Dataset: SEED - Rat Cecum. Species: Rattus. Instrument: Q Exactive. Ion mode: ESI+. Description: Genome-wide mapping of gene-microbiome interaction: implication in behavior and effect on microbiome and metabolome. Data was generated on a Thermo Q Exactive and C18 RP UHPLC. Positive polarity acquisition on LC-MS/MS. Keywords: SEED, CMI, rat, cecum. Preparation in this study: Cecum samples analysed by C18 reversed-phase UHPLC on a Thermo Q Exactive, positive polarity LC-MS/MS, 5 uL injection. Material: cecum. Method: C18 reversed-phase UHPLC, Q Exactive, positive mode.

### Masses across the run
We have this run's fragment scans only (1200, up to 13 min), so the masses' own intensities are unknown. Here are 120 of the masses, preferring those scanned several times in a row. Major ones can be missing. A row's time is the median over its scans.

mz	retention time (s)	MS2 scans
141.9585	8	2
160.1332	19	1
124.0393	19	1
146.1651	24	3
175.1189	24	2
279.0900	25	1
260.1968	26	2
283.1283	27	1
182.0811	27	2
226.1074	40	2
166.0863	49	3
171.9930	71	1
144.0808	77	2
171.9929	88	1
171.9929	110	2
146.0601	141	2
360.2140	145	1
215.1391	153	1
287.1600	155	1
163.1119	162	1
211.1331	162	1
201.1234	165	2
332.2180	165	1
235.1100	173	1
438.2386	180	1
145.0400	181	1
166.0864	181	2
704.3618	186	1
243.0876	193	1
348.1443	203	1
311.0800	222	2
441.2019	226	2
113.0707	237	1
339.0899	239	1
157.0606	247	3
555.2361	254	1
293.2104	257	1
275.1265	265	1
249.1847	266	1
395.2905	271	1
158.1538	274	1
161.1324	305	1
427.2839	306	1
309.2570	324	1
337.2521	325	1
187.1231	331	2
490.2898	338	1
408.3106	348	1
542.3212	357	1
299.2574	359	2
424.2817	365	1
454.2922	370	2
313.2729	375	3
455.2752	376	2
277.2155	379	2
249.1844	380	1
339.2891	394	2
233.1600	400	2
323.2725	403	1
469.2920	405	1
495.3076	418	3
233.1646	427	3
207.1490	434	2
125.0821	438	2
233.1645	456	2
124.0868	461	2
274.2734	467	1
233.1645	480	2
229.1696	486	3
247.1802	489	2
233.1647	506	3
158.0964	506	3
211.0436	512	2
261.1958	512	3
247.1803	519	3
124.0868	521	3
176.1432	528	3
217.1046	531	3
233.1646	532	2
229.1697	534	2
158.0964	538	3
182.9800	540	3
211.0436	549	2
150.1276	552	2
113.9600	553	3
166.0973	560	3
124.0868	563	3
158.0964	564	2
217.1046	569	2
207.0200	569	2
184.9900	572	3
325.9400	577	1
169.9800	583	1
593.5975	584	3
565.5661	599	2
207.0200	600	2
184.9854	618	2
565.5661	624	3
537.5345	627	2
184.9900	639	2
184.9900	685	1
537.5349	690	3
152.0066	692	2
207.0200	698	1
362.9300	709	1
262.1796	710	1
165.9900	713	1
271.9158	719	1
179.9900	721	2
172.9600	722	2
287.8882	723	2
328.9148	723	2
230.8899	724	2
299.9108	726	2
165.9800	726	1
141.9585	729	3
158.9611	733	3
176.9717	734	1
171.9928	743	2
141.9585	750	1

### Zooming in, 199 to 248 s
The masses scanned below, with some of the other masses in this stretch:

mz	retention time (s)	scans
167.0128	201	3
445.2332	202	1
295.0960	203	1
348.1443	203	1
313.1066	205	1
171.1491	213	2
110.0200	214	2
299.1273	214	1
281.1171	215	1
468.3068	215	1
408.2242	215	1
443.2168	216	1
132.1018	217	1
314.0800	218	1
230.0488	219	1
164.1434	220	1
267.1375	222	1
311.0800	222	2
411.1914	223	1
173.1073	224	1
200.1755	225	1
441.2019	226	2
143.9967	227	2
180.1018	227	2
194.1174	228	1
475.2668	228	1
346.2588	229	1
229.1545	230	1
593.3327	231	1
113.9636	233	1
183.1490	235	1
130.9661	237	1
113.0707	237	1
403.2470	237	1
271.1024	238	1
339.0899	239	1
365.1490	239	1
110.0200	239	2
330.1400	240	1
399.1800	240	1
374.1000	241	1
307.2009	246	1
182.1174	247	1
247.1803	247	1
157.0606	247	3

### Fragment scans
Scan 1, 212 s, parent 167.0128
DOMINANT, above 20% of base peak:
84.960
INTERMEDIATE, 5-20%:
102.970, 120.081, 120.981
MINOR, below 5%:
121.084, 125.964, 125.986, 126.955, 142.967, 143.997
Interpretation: Probably not a sample metabolite as such: calcium adduct ion, CaC5H7N2O2+.

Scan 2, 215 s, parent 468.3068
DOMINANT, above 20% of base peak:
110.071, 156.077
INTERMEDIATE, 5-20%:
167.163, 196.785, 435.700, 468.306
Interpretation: Tentative composition C24H42N3O6+. Class: Carboxylic acids and derivatives.
Peak assignments: 110.071 C5H8N3+; 156.077 C6H10N3O2+; 468.306 C24H42N3O6+ (precursor)
Possible structures for C24H41N3O6 [M+H]+ (probability): CCCCCCCCC1OOC(CCCCCCCC(=O)NC(Cc2cnc[nH]2)C(=O)O)O1 (in silico) (0.10); none of these (0.90)

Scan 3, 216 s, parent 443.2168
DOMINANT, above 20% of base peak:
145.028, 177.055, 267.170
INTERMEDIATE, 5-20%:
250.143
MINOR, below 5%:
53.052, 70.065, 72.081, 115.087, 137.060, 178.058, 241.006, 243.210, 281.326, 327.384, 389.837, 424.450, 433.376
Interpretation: Ion formula C24H31N2O6+; adduct and structure open.
Peak assignments: 145.028 C9H5O2+; 177.055 C10H9O3+; 250.143 C14H20NO3+; 267.170 C14H23N2O3+

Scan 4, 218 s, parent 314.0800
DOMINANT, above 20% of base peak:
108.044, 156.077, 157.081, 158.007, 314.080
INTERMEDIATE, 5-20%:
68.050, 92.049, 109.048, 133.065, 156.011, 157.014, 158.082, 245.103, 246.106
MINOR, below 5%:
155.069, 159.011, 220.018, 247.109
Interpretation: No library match. No formula scored well. Low-mass fragments fit 158.082 C7H12NO3+, 156.077 C6H10N3O2+, 108.044 C6H6NO+, 92.049 C6H6N+, 68.050 C4H6N+.

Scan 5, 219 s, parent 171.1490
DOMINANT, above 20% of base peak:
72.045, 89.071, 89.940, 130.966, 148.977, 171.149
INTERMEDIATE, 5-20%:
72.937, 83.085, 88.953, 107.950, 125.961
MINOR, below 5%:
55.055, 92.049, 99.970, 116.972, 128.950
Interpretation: Tentative composition C9H19N2O+.

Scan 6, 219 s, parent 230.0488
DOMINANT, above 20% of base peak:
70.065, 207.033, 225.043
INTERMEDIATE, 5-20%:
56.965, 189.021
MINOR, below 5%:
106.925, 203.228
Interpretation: Reads as siloxane background ion.

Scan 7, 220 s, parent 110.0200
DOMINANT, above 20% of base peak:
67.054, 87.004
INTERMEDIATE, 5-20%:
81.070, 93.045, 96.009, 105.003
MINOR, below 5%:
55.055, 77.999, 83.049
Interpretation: Reads as inorganic or metal-containing ion. A better scan would help confirm this.

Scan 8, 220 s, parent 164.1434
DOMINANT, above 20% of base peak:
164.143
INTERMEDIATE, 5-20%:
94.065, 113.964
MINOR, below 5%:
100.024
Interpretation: Likely formula C11H17N ([M+H]+, ion C11H18N+).
Peak assignments: 94.065 C6H8N+ (loss of C5H10); 164.143 C11H18N+ (precursor)

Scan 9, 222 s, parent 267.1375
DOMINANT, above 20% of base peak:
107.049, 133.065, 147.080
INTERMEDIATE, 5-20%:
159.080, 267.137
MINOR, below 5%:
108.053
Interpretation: Ion formula C18H19O2+; adduct and structure open.
Peak assignments: 107.049 C7H7O+; 133.065 C9H9O+; 147.080 C10H11O+; 159.080 C11H11O+; 267.137 C18H19O2+ (precursor)

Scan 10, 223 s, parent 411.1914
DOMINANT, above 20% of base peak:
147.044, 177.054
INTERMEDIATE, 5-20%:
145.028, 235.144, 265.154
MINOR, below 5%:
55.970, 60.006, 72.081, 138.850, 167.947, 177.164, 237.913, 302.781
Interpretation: [M+H]+ of C23H26N2O5, probably COc1cc(C=CC(=O)NCCCCNC(=O)C=Cc2ccc(O)cc2)ccc1O. Class: Cinnamic acids and derivatives.
Peak assignments: 145.028 C9H5O2+; 147.044 C9H7O2+ coumaroyl acylium; 177.054 C10H9O3+ feruloyl acylium; 235.144 C13H19N2O2+; 265.154 C14H21N2O3+
Possible structures for C23H26N2O5 [M+H]+ (probability): COc1cc(C=CC(=O)NCCCCNC(=O)C=Cc2ccc(O)cc2)ccc1O (0.71); Coumaroyl feruloylputrescine, COc1cc(C=CC(=O)N(CCCCN)C(=O)C=Cc2ccc(O)cc2)ccc1O (0.04); none of these (0.25)

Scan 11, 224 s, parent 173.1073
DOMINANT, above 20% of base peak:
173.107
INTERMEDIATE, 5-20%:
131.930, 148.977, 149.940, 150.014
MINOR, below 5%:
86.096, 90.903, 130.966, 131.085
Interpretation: Reads as inorganic or metal-containing ion. A better scan would help confirm this.

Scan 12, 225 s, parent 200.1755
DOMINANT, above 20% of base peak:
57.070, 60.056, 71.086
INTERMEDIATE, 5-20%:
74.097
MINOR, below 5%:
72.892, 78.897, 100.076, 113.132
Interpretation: Likely formula C10H21N3O ([M+H]+, ion C10H22N3O+).
Peak assignments: 57.070 C4H9+; 71.086 C5H11+; 74.097 C4H12N+
Possible structures for C10H21N3O [M+H]+ (probability): N-(diaminomethylidene)nonanamide, CCCCCCCCC(=O)N=C(N)N (in silico) (0.10); none of these (0.90)

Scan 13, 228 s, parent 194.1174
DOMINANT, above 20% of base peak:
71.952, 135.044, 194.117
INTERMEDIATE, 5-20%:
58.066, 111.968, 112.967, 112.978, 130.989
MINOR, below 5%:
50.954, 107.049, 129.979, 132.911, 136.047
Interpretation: Likely formula C11H16NO2 ([M]+, ion C11H16NO2+).
Peak assignments: 58.066 C3H8N+; 135.044 C8H7O2+ (loss of C3H9N); 194.117 C11H16NO2+ (precursor)
Possible structures for C11H16NO2 [M]+ (probability): (4-carboxyphenyl)methyl-trimethylazanium, C[N+](C)(C)Cc1ccc(C(=O)O)cc1 (0.48); (3-carboxyphenyl)methyl-trimethylazanium, C[N+](C)(C)Cc1cccc(C(=O)O)c1 (0.03); none of these (0.49)

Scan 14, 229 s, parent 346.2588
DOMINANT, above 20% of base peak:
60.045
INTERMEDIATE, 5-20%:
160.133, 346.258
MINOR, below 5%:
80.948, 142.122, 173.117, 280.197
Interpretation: Tentative composition C18H36NO5+. A better scan would help confirm this.
Peak assignments: 60.045 C2H6NO+; 160.133 C8H18NO2+; 173.117 C9H17O3+; 346.258 C18H36NO5+ (precursor)

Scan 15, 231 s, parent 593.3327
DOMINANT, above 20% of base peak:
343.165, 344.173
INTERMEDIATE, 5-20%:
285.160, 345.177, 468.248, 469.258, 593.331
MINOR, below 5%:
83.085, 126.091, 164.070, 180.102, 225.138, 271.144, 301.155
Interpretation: Likely formula C33H44N4O6 ([M+H]+, ion C33H45N4O6+).
Peak assignments: 271.144 C16H19N2O2+; 285.160 C17H21N2O2+; 343.165 C19H23N2O4+; 344.173 C19H24N2O4+•; 468.248 C26H34N3O5+; 469.258 C28H37O6+; 593.331 C33H45N4O6+ (precursor)
Possible structures for C33H44N4O6 [M+H]+ (probability): CCC1=C(C)C(Cc2[nH]c(C=C3N=C(CC4NC(=O)C(C)C4CC)C(C)=C3CCC(=O)O)c(CCC(=O)O)c2C)NC1=O (in silico) (0.16); none of these (0.84)

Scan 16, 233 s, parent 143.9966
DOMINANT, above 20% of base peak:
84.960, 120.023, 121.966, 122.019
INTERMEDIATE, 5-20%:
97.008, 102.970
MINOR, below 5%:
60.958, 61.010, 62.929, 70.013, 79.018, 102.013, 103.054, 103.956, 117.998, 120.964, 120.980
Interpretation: Reads as inorganic or metal-containing ion. A better scan would help confirm this.

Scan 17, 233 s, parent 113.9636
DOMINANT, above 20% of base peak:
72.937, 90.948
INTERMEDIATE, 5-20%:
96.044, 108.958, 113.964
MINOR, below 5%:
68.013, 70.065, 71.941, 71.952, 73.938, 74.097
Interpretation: Reads as inorganic or metal-containing ion.

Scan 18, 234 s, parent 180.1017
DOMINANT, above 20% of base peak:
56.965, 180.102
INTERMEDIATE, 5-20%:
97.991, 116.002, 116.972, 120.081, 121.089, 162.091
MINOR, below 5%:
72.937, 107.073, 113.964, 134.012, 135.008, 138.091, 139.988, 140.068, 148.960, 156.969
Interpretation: Ion formula C10H14NO2+; adduct and structure open.

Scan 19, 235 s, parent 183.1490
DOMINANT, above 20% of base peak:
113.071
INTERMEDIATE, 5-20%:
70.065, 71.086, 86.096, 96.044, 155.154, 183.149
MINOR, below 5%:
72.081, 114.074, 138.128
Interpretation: Ion formula C10H19N2O+; adduct and structure open.
Peak assignments: 70.065 C4H8N+; 71.086 C5H11+; 86.096 C5H12N+ (loss of C5H7NO); 96.044 C5H6NO+ (loss of C5H13N); 113.071 C5H9N2O+ (loss of C5H10); 155.154 C9H19N2+ (loss of CO); 183.149 C10H19N2O+ (precursor)

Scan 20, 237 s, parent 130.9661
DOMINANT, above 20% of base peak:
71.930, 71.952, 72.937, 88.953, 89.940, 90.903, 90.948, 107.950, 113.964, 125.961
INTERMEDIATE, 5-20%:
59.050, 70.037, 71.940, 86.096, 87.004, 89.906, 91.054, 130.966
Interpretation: Reads as inorganic or metal-containing ion.

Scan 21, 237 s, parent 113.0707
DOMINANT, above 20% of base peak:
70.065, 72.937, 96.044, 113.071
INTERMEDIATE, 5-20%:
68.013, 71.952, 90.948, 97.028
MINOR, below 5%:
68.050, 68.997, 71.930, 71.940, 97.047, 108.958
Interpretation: Likely formula C5H8N2O ([M+H]+, ion C5H9N2O+).
Peak assignments: 68.013 C3H2NO+ (loss of C2H7N); 70.065 C4H8N+ (loss of HNCO); 96.044 C5H6NO+ (loss of NH3); 113.071 C5H9N2O+ (precursor)

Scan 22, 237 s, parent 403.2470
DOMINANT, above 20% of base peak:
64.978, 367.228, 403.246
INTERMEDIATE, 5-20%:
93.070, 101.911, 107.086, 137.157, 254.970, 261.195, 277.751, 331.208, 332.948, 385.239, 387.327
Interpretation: Ion formula C24H35O5+; adduct and structure open. A better scan would help confirm this.

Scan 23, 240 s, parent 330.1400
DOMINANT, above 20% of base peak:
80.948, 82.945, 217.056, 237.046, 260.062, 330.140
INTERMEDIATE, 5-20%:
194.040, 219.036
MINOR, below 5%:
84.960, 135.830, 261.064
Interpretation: Ion formula C12H20N5O6+; adduct and structure open. This ion alone may not settle the call. Some main peaks are unassigned, so the spectrum may be mixed.

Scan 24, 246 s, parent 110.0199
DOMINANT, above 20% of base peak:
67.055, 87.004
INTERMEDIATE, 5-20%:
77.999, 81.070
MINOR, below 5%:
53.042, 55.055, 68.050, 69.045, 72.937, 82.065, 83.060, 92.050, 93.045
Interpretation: Reads as inorganic or metal-containing ion. A better scan would help confirm this.

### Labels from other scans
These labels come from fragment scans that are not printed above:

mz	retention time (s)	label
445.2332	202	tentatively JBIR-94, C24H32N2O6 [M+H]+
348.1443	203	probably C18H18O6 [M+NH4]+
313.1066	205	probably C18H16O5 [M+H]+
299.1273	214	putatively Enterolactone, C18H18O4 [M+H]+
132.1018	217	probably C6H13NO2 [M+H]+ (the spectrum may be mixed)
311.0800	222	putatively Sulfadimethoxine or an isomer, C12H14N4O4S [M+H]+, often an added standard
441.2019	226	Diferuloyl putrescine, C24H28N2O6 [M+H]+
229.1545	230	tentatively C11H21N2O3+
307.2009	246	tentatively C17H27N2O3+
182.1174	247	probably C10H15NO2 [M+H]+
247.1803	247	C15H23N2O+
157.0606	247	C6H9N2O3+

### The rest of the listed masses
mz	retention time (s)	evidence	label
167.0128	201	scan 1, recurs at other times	probably a calcium adduct ion (perhaps background, or a peak's tail)
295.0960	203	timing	probably [M+H-H2O]+ of the molecule that gives 313.1066 (C18H16O5)
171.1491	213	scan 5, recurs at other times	tentatively C9H19N2O+ (perhaps background, or a peak's tail)
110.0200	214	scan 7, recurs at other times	probably an inorganic or metal-containing ion (perhaps background, or a peak's tail)
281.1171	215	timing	probably [M+H-H2O]+ of the molecule that gives 299.1273 (putatively Enterolactone)
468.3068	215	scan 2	tentatively C24H42N3O6+
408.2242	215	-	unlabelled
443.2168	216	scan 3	C24H31N2O6+
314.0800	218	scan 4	unlabelled
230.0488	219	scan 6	probably a siloxane background ion
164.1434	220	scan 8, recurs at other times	probably C11H17N [M+H]+ (perhaps background, or a peak's tail)
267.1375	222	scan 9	C18H19O2+
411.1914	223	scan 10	likely COc1cc(C=CC(=O)NCCCCNC(=O)C=Cc2ccc(O)cc2)ccc1O, C23H26N2O5 [M+H]+
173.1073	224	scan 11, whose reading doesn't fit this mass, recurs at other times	unlabelled (perhaps background, or a peak's tail)
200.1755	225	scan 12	probably C10H21N3O [M+H]+
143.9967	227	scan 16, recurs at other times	probably an inorganic or metal-containing ion (perhaps background, or a peak's tail)
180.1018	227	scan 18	probably C10H14NO2+
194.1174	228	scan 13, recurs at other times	probably C11H16NO2 [M]+ (perhaps background, or a peak's tail)
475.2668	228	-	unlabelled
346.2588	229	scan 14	tentatively C18H36NO5+
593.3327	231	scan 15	probably C33H44N4O6 [M+H]+
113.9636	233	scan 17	probably an inorganic or metal-containing ion
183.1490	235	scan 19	C10H19N2O+
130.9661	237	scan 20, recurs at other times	probably an inorganic or metal-containing ion (perhaps background, or a peak's tail)
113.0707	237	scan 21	probably C5H8N2O [M+H]+
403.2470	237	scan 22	probably C24H35O5+
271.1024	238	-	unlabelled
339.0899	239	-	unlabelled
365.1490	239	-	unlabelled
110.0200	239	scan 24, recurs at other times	probably an inorganic or metal-containing ion (perhaps background, or a peak's tail)
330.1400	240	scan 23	probably C12H20N5O6+ (the spectrum may be mixed)
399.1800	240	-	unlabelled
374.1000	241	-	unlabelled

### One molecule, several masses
- At 205 s, 2 masses probably come from one molecule, C18H16O5: 313.1066 [M+H]+ and 295.0960 [M+H-H2O]+.
- At 214 s, 2 masses probably come from one molecule, putatively Enterolactone (C18H18O4): 299.1273 [M+H]+ and 281.1171 [M+H-H2O]+.